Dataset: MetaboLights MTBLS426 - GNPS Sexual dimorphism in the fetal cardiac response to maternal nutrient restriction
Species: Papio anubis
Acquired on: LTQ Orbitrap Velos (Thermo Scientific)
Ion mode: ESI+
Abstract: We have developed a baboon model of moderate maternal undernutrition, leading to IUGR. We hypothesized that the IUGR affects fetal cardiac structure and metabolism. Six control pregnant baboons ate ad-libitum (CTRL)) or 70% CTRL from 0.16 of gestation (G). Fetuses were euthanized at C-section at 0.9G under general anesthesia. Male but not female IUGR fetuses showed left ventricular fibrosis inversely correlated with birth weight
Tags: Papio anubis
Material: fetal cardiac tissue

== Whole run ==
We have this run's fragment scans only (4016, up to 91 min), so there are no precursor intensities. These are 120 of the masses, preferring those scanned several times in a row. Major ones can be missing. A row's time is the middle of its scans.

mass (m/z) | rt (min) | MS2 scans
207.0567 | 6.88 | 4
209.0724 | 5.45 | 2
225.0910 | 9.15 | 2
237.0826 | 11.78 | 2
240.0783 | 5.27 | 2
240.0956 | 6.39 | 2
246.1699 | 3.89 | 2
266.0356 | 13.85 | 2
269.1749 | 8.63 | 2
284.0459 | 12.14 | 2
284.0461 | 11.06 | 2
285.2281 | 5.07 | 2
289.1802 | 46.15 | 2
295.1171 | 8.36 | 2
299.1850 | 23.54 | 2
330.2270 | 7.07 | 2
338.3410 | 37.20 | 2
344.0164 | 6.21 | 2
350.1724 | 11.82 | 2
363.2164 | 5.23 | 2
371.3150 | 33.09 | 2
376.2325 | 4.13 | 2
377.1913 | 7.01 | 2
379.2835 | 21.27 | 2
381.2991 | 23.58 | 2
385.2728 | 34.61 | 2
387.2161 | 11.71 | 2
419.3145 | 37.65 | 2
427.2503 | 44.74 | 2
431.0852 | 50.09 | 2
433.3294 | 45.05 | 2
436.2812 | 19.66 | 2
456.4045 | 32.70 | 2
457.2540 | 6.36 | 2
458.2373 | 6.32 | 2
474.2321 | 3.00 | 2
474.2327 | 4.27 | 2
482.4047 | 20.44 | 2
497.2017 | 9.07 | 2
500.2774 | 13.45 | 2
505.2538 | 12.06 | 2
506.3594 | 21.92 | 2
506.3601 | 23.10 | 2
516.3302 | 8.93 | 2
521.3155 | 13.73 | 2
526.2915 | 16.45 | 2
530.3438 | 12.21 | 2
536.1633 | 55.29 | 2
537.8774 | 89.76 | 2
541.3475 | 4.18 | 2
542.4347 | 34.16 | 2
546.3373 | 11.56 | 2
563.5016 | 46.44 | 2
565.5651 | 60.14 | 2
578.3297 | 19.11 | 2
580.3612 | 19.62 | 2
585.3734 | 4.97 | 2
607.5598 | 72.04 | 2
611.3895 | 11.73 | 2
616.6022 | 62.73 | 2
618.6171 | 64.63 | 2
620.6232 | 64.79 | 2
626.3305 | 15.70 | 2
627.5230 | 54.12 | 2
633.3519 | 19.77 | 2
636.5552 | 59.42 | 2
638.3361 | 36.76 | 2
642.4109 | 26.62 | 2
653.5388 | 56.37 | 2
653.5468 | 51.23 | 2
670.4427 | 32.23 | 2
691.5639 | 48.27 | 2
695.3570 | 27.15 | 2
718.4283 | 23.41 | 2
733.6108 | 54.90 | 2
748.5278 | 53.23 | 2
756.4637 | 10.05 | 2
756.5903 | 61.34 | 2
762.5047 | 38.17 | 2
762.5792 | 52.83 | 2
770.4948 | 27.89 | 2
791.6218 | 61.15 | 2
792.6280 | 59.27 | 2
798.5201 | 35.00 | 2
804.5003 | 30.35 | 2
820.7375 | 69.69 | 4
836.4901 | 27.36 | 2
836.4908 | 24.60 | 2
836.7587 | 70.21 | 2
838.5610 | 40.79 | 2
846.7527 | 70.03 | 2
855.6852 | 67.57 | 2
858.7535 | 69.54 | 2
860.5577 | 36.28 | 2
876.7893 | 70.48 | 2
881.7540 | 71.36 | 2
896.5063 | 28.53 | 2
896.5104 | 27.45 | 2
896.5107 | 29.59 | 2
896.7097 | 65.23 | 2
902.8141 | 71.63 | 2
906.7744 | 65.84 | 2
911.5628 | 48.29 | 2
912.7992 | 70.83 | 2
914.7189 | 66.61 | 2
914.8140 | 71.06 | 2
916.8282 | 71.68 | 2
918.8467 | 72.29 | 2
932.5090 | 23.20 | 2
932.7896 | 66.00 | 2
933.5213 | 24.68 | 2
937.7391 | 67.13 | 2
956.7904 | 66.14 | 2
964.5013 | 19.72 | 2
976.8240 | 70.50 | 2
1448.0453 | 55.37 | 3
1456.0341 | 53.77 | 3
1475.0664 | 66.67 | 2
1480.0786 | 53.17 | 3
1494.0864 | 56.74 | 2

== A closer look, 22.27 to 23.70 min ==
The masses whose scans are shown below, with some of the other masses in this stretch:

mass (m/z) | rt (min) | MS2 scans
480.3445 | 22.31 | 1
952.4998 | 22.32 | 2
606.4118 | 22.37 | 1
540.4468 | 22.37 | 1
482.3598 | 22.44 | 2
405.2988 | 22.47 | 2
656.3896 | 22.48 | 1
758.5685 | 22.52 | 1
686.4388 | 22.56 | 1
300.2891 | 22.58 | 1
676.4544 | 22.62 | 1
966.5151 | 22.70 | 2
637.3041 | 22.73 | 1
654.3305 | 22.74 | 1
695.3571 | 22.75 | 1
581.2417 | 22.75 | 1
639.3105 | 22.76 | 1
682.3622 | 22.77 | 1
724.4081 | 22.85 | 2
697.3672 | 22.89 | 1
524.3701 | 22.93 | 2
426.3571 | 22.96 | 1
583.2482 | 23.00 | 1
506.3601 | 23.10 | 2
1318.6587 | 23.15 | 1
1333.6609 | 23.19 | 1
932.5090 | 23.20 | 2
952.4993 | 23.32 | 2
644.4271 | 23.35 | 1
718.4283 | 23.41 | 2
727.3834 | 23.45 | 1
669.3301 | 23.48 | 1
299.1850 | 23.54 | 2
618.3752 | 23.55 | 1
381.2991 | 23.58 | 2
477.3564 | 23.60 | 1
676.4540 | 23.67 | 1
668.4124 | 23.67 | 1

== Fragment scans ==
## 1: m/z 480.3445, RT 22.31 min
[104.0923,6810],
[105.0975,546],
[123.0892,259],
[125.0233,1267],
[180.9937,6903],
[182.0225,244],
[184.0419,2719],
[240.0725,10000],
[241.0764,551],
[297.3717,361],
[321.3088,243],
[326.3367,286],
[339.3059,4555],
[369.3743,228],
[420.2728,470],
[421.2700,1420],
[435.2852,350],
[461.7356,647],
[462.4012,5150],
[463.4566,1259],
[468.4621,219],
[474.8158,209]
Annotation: Ion formula probably C24H51NO6P+.

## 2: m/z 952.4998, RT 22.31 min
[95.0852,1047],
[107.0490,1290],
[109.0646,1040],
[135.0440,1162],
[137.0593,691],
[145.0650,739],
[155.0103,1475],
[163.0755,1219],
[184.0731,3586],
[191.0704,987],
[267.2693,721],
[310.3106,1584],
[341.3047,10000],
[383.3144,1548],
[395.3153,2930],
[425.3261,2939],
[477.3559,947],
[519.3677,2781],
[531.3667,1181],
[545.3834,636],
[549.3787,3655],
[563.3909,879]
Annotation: By mass alone: 95.0852 C7H11+. No confident formula. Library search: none.

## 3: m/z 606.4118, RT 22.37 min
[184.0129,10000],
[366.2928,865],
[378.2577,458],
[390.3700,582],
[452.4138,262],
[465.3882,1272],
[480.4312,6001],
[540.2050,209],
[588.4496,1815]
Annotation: Ion C31H61NO8P+, likely [M+H]+ of C31H60NO8P; structure open. Estimated probability 0.71.

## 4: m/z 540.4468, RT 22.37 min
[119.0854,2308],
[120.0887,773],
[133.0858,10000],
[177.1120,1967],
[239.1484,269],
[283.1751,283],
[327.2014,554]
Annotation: Ion C28H62NO8+, likely [M+NH4]+ of C28H58O8; structure open. Estimated probability 0.81. Likely class: Organooxygen compounds.
Peaks: m/z 119.0854 C9H11+; m/z 327.2014 C14H31O8+
Ranked candidates for C28H58O8 [M+NH4]+: CCCCCCCCCCCCCCOCCOCCOCCOCCOCCOCCOCCO: 51%; CCCCCCCCCCCCC(C)OCCOCCOCCOCCOCCOCCOCCO (in silico): 3%; something else: 46%

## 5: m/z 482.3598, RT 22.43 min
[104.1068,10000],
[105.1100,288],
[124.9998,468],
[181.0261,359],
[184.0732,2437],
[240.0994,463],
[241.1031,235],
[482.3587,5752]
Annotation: C24H52NO6P, seen as [M+H]+: LPC O-16:0. Class: ether lysophosphatidylcholine.
Peaks: m/z 104.1068 C5H14NO+; m/z 124.9998 C2H6O4P+; m/z 181.0261 C5H10O5P+; m/z 184.0732 C5H15NO4P+; m/z 240.0994 C8H19NO5P+; m/z 482.3587 C24H53NO6P+ (precursor)

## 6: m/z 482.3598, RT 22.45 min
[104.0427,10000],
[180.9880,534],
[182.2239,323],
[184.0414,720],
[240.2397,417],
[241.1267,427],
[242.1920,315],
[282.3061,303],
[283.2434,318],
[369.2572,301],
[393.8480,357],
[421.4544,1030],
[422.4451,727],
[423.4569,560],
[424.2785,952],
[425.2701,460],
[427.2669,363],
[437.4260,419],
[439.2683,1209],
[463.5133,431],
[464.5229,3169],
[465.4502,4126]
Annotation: The ion is C24H53NO6P+. A better scan would help confirm this. Much of the strong signal is not assigned to this ion.

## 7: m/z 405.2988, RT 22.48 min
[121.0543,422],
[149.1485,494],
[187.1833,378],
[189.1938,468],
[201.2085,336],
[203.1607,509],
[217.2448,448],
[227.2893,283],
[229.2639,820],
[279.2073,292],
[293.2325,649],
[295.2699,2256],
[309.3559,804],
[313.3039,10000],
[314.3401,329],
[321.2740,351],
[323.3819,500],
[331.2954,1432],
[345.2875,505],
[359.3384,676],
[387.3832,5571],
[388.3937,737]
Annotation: The ion is C25H41O4+. A better scan would help confirm this. Much of the strong signal is not assigned to this ion.

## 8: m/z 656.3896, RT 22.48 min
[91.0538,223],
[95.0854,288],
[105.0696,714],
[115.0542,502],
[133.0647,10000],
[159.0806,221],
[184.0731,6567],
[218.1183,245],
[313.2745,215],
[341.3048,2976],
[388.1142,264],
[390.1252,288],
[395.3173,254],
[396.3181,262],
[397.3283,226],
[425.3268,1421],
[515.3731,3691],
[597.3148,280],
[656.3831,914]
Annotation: Ion formula probably C34H59NO9P+. Estimated probability 0.72.
Peaks: m/z 105.0696 C8H9+; m/z 115.0542 C9H7+; m/z 133.0647 C9H9O+; m/z 184.0731 C5H15NO4P+; m/z 341.3048 C21H41O3+; m/z 425.3268 C25H45O5+; m/z 515.3731 C32H51O5+

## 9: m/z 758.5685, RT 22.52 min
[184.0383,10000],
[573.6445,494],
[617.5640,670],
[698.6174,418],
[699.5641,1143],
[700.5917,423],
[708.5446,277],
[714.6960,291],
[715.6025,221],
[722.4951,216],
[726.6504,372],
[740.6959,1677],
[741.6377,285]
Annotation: Ion formula probably C42H81NO8P+. Estimated probability 0.70. Likely class: Glycerophospholipids.
Peaks: m/z 184.0383 C11H6NO2+; m/z 617.5640 C37H78O4P+

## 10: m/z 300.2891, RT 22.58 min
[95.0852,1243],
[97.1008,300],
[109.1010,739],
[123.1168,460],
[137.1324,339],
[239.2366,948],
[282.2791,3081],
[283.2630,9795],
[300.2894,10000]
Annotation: Likely Palmitoylethanolamide, CCCCCCCCCCCCCCCC(=O)NCCO or a close isomer (C18H37NO2, [M+H]+). Estimated probability 0.74. Likely class: Organonitrogen compounds.
Peaks: m/z 95.0852 C7H11+; m/z 109.1010 C8H13+; m/z 123.1168 C9H15+; m/z 239.2366 C16H31O+; m/z 282.2791 C18H36NO+; m/z 283.2630 C18H35O2+; m/z 300.2894 C18H38NO2+ (precursor)

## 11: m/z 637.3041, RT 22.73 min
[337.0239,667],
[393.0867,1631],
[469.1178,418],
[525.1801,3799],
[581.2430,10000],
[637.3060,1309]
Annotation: Losses from the precursor: C4H8 to 581.2430. Tentative formulas, best first: C27H50NaO15+, score 0.25. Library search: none.

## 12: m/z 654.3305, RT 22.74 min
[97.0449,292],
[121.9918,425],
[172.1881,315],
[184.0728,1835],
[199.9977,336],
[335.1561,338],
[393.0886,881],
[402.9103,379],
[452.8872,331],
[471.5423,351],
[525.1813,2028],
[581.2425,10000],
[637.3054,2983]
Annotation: Ion formula probably C33H54NO8P2+. Estimated probability 0.58.
Peaks: m/z 184.0728 C5H15NO4P+; m/z 525.1813 C25H35O8P2+; m/z 581.2425 C29H43O8P2+; m/z 637.3054 C33H51O8P2+
Ranked candidates for C33H50O8P2 [M+NH4]+: CC(C)(C)c1ccc(OP2(=O)OCC3(CO2)COP(=O)(Oc2ccc(C(C)(C)C)cc2C(C)(C)C)OC3)c(C(C)(C)C)c1: 33%; something else: 67%

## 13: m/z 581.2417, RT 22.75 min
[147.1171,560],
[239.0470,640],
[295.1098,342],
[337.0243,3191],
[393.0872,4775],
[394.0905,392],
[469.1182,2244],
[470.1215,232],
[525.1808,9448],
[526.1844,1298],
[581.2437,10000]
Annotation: Losses from the precursor: C4H8 to 525.1808. By mass alone: 147.1171 C11H15+. No confident formula. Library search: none.

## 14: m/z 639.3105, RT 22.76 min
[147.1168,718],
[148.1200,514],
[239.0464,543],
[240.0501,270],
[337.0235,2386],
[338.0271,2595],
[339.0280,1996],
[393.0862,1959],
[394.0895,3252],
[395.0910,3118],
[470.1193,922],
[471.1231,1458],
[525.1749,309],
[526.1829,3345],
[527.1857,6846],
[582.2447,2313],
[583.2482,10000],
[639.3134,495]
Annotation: Losses from the precursor: C4H8 to 583.2482. By mass alone: 147.1168 C11H15+. No confident formula. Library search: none.

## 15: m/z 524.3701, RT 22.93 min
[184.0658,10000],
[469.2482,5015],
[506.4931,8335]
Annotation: Ion formula probably C26H55NO7P+. Much of the strong signal is not assigned to this ion.

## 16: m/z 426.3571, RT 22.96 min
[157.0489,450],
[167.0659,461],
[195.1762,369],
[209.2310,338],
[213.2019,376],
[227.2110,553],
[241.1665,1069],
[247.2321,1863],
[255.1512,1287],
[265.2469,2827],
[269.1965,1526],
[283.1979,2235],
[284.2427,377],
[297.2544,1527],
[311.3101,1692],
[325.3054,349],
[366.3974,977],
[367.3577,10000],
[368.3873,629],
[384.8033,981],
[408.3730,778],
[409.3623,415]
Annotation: Ion formula probably C25H48NO4+.

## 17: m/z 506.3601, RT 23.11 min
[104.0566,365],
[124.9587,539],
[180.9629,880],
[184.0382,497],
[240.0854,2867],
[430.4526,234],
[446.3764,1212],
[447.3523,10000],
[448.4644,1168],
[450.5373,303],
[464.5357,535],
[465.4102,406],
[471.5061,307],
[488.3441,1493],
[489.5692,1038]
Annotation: Ion formula probably C26H53NO6P+.

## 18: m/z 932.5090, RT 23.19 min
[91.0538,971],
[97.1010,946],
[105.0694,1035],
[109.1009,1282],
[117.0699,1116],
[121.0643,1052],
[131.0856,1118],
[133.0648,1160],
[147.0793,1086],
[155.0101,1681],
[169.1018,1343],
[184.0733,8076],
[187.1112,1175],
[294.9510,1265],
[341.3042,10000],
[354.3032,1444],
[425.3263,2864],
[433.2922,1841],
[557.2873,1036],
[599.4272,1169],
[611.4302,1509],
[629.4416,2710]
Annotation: By mass alone: 169.1018 C13H13+, 131.0856 C10H11+, 117.0699 C9H9+, 109.1009 C8H13+, 105.0694 C8H9+, 97.1010 C7H13+, 91.0538 C7H7+. No confident formula. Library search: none.

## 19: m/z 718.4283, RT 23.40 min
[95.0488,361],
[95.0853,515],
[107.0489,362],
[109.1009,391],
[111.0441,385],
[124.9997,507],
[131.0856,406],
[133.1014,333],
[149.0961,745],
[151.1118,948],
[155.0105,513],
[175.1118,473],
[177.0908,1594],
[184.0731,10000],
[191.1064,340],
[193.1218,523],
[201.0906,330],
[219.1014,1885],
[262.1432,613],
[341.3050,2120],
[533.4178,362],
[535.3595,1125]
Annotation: By mass alone: 95.0853 C7H11+. Tentative formulas, best first: C36H65NO11P+, score 0.23. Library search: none. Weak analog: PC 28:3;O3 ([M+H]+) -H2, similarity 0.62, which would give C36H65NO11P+.

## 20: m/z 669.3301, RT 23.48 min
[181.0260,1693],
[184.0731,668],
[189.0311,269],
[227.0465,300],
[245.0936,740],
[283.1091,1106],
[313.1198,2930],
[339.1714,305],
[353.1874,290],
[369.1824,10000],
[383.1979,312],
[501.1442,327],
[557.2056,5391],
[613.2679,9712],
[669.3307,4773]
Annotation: Losses from the precursor: C4H8 to 613.2679. Tentative formulas, best first: C41H46N2NaO5+, score 0.12. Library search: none.

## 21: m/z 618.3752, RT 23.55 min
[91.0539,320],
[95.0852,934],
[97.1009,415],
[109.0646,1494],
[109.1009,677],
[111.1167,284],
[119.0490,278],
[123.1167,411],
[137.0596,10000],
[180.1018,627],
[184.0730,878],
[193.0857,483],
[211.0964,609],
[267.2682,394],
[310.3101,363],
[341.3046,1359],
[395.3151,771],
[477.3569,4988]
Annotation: The ion is C31H57NO9P+. Estimated probability 0.96.
Peaks: m/z 95.0852 C7H11+; m/z 97.1009 C7H13+; m/z 109.0646 C7H9O+; m/z 109.1009 C8H13+; m/z 123.1167 C9H15+; m/z 137.0596 C8H9O2+; m/z 180.1018 C10H14NO2+; m/z 184.0730 C5H15NO4P+; m/z 193.0857 C11H13O3+; m/z 211.0964 C11H15O4+; m/z 341.3046 C21H41O3+; m/z 395.3151 C24H43O4+; m/z 477.3569 C29H49O5+

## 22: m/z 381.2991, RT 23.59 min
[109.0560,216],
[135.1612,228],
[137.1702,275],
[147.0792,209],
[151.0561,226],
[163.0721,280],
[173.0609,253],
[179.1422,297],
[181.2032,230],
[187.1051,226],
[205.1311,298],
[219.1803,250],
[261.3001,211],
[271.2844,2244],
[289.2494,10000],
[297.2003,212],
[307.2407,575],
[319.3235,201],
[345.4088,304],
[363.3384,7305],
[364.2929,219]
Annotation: The ion is C23H41O4+. A better scan would help confirm this. Much of the strong signal is not assigned to this ion.

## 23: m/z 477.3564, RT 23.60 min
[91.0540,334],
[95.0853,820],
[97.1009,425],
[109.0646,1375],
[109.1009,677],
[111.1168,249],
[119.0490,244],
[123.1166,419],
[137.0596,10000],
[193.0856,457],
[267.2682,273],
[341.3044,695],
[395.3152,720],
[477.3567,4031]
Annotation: Tentative formulas, best first: C29H49O5+, score 0.86. Under C29H49O5+: fragment formulas: 395.3152 C24H43O4+, 341.3044 C21H41O3+, 193.0856 C11H13O3+, 137.0596 C8H9O2+, 123.1166 C9H15+, 109.1009 C8H13+, 109.0646 C7H9O+, 97.1009 C7H13+, 95.0853 C7H11+. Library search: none.

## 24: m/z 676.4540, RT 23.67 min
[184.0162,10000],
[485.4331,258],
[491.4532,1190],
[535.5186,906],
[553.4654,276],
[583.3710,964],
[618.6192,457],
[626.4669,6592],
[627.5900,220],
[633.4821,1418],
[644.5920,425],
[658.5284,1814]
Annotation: Ion formula probably C35H67NO9P+. A better scan would help confirm this.

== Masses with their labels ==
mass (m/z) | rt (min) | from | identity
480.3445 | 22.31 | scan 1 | tentatively C24H51NO6P+
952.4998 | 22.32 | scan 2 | unlabelled
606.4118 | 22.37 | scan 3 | probably C31H60NO8P [M+H]+
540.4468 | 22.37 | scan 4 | probably C28H58O8 [M+NH4]+
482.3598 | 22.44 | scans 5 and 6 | putatively LPC O-16:0, C24H52NO6P [M+H]+
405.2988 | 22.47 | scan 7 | probably C25H41O4+ (the spectrum may be mixed)
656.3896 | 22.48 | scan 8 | tentatively C34H59NO9P+
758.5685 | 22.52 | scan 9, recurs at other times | tentatively C42H81NO8P+ (perhaps background, or a peak's tail)
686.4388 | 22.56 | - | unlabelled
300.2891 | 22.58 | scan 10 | likely Palmitoylethanolamide or an isomer, C18H37NO2 [M+H]+
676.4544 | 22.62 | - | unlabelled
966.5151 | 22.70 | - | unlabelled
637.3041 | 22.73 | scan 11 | unlabelled
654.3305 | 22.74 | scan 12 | tentatively C33H54NO8P2+
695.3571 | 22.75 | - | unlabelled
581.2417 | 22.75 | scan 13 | unlabelled
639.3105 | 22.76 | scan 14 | unlabelled
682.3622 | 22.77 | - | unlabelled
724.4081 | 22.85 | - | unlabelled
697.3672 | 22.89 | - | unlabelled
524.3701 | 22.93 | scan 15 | tentatively C26H55NO7P+ (the spectrum may be mixed)
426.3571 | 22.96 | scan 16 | tentatively C25H48NO4+
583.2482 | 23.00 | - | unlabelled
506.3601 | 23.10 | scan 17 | tentatively C26H53NO6P+
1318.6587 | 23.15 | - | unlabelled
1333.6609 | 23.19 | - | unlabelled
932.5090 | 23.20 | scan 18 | unlabelled
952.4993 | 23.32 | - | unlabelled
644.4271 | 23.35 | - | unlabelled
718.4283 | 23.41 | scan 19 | unlabelled
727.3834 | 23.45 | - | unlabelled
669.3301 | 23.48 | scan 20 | unlabelled
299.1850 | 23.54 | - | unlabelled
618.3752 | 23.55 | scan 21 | C31H57NO9P+
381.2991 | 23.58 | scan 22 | probably C23H41O4+ (the spectrum may be mixed)
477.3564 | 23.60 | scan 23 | unlabelled
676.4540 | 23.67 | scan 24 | tentatively C35H67NO9P+
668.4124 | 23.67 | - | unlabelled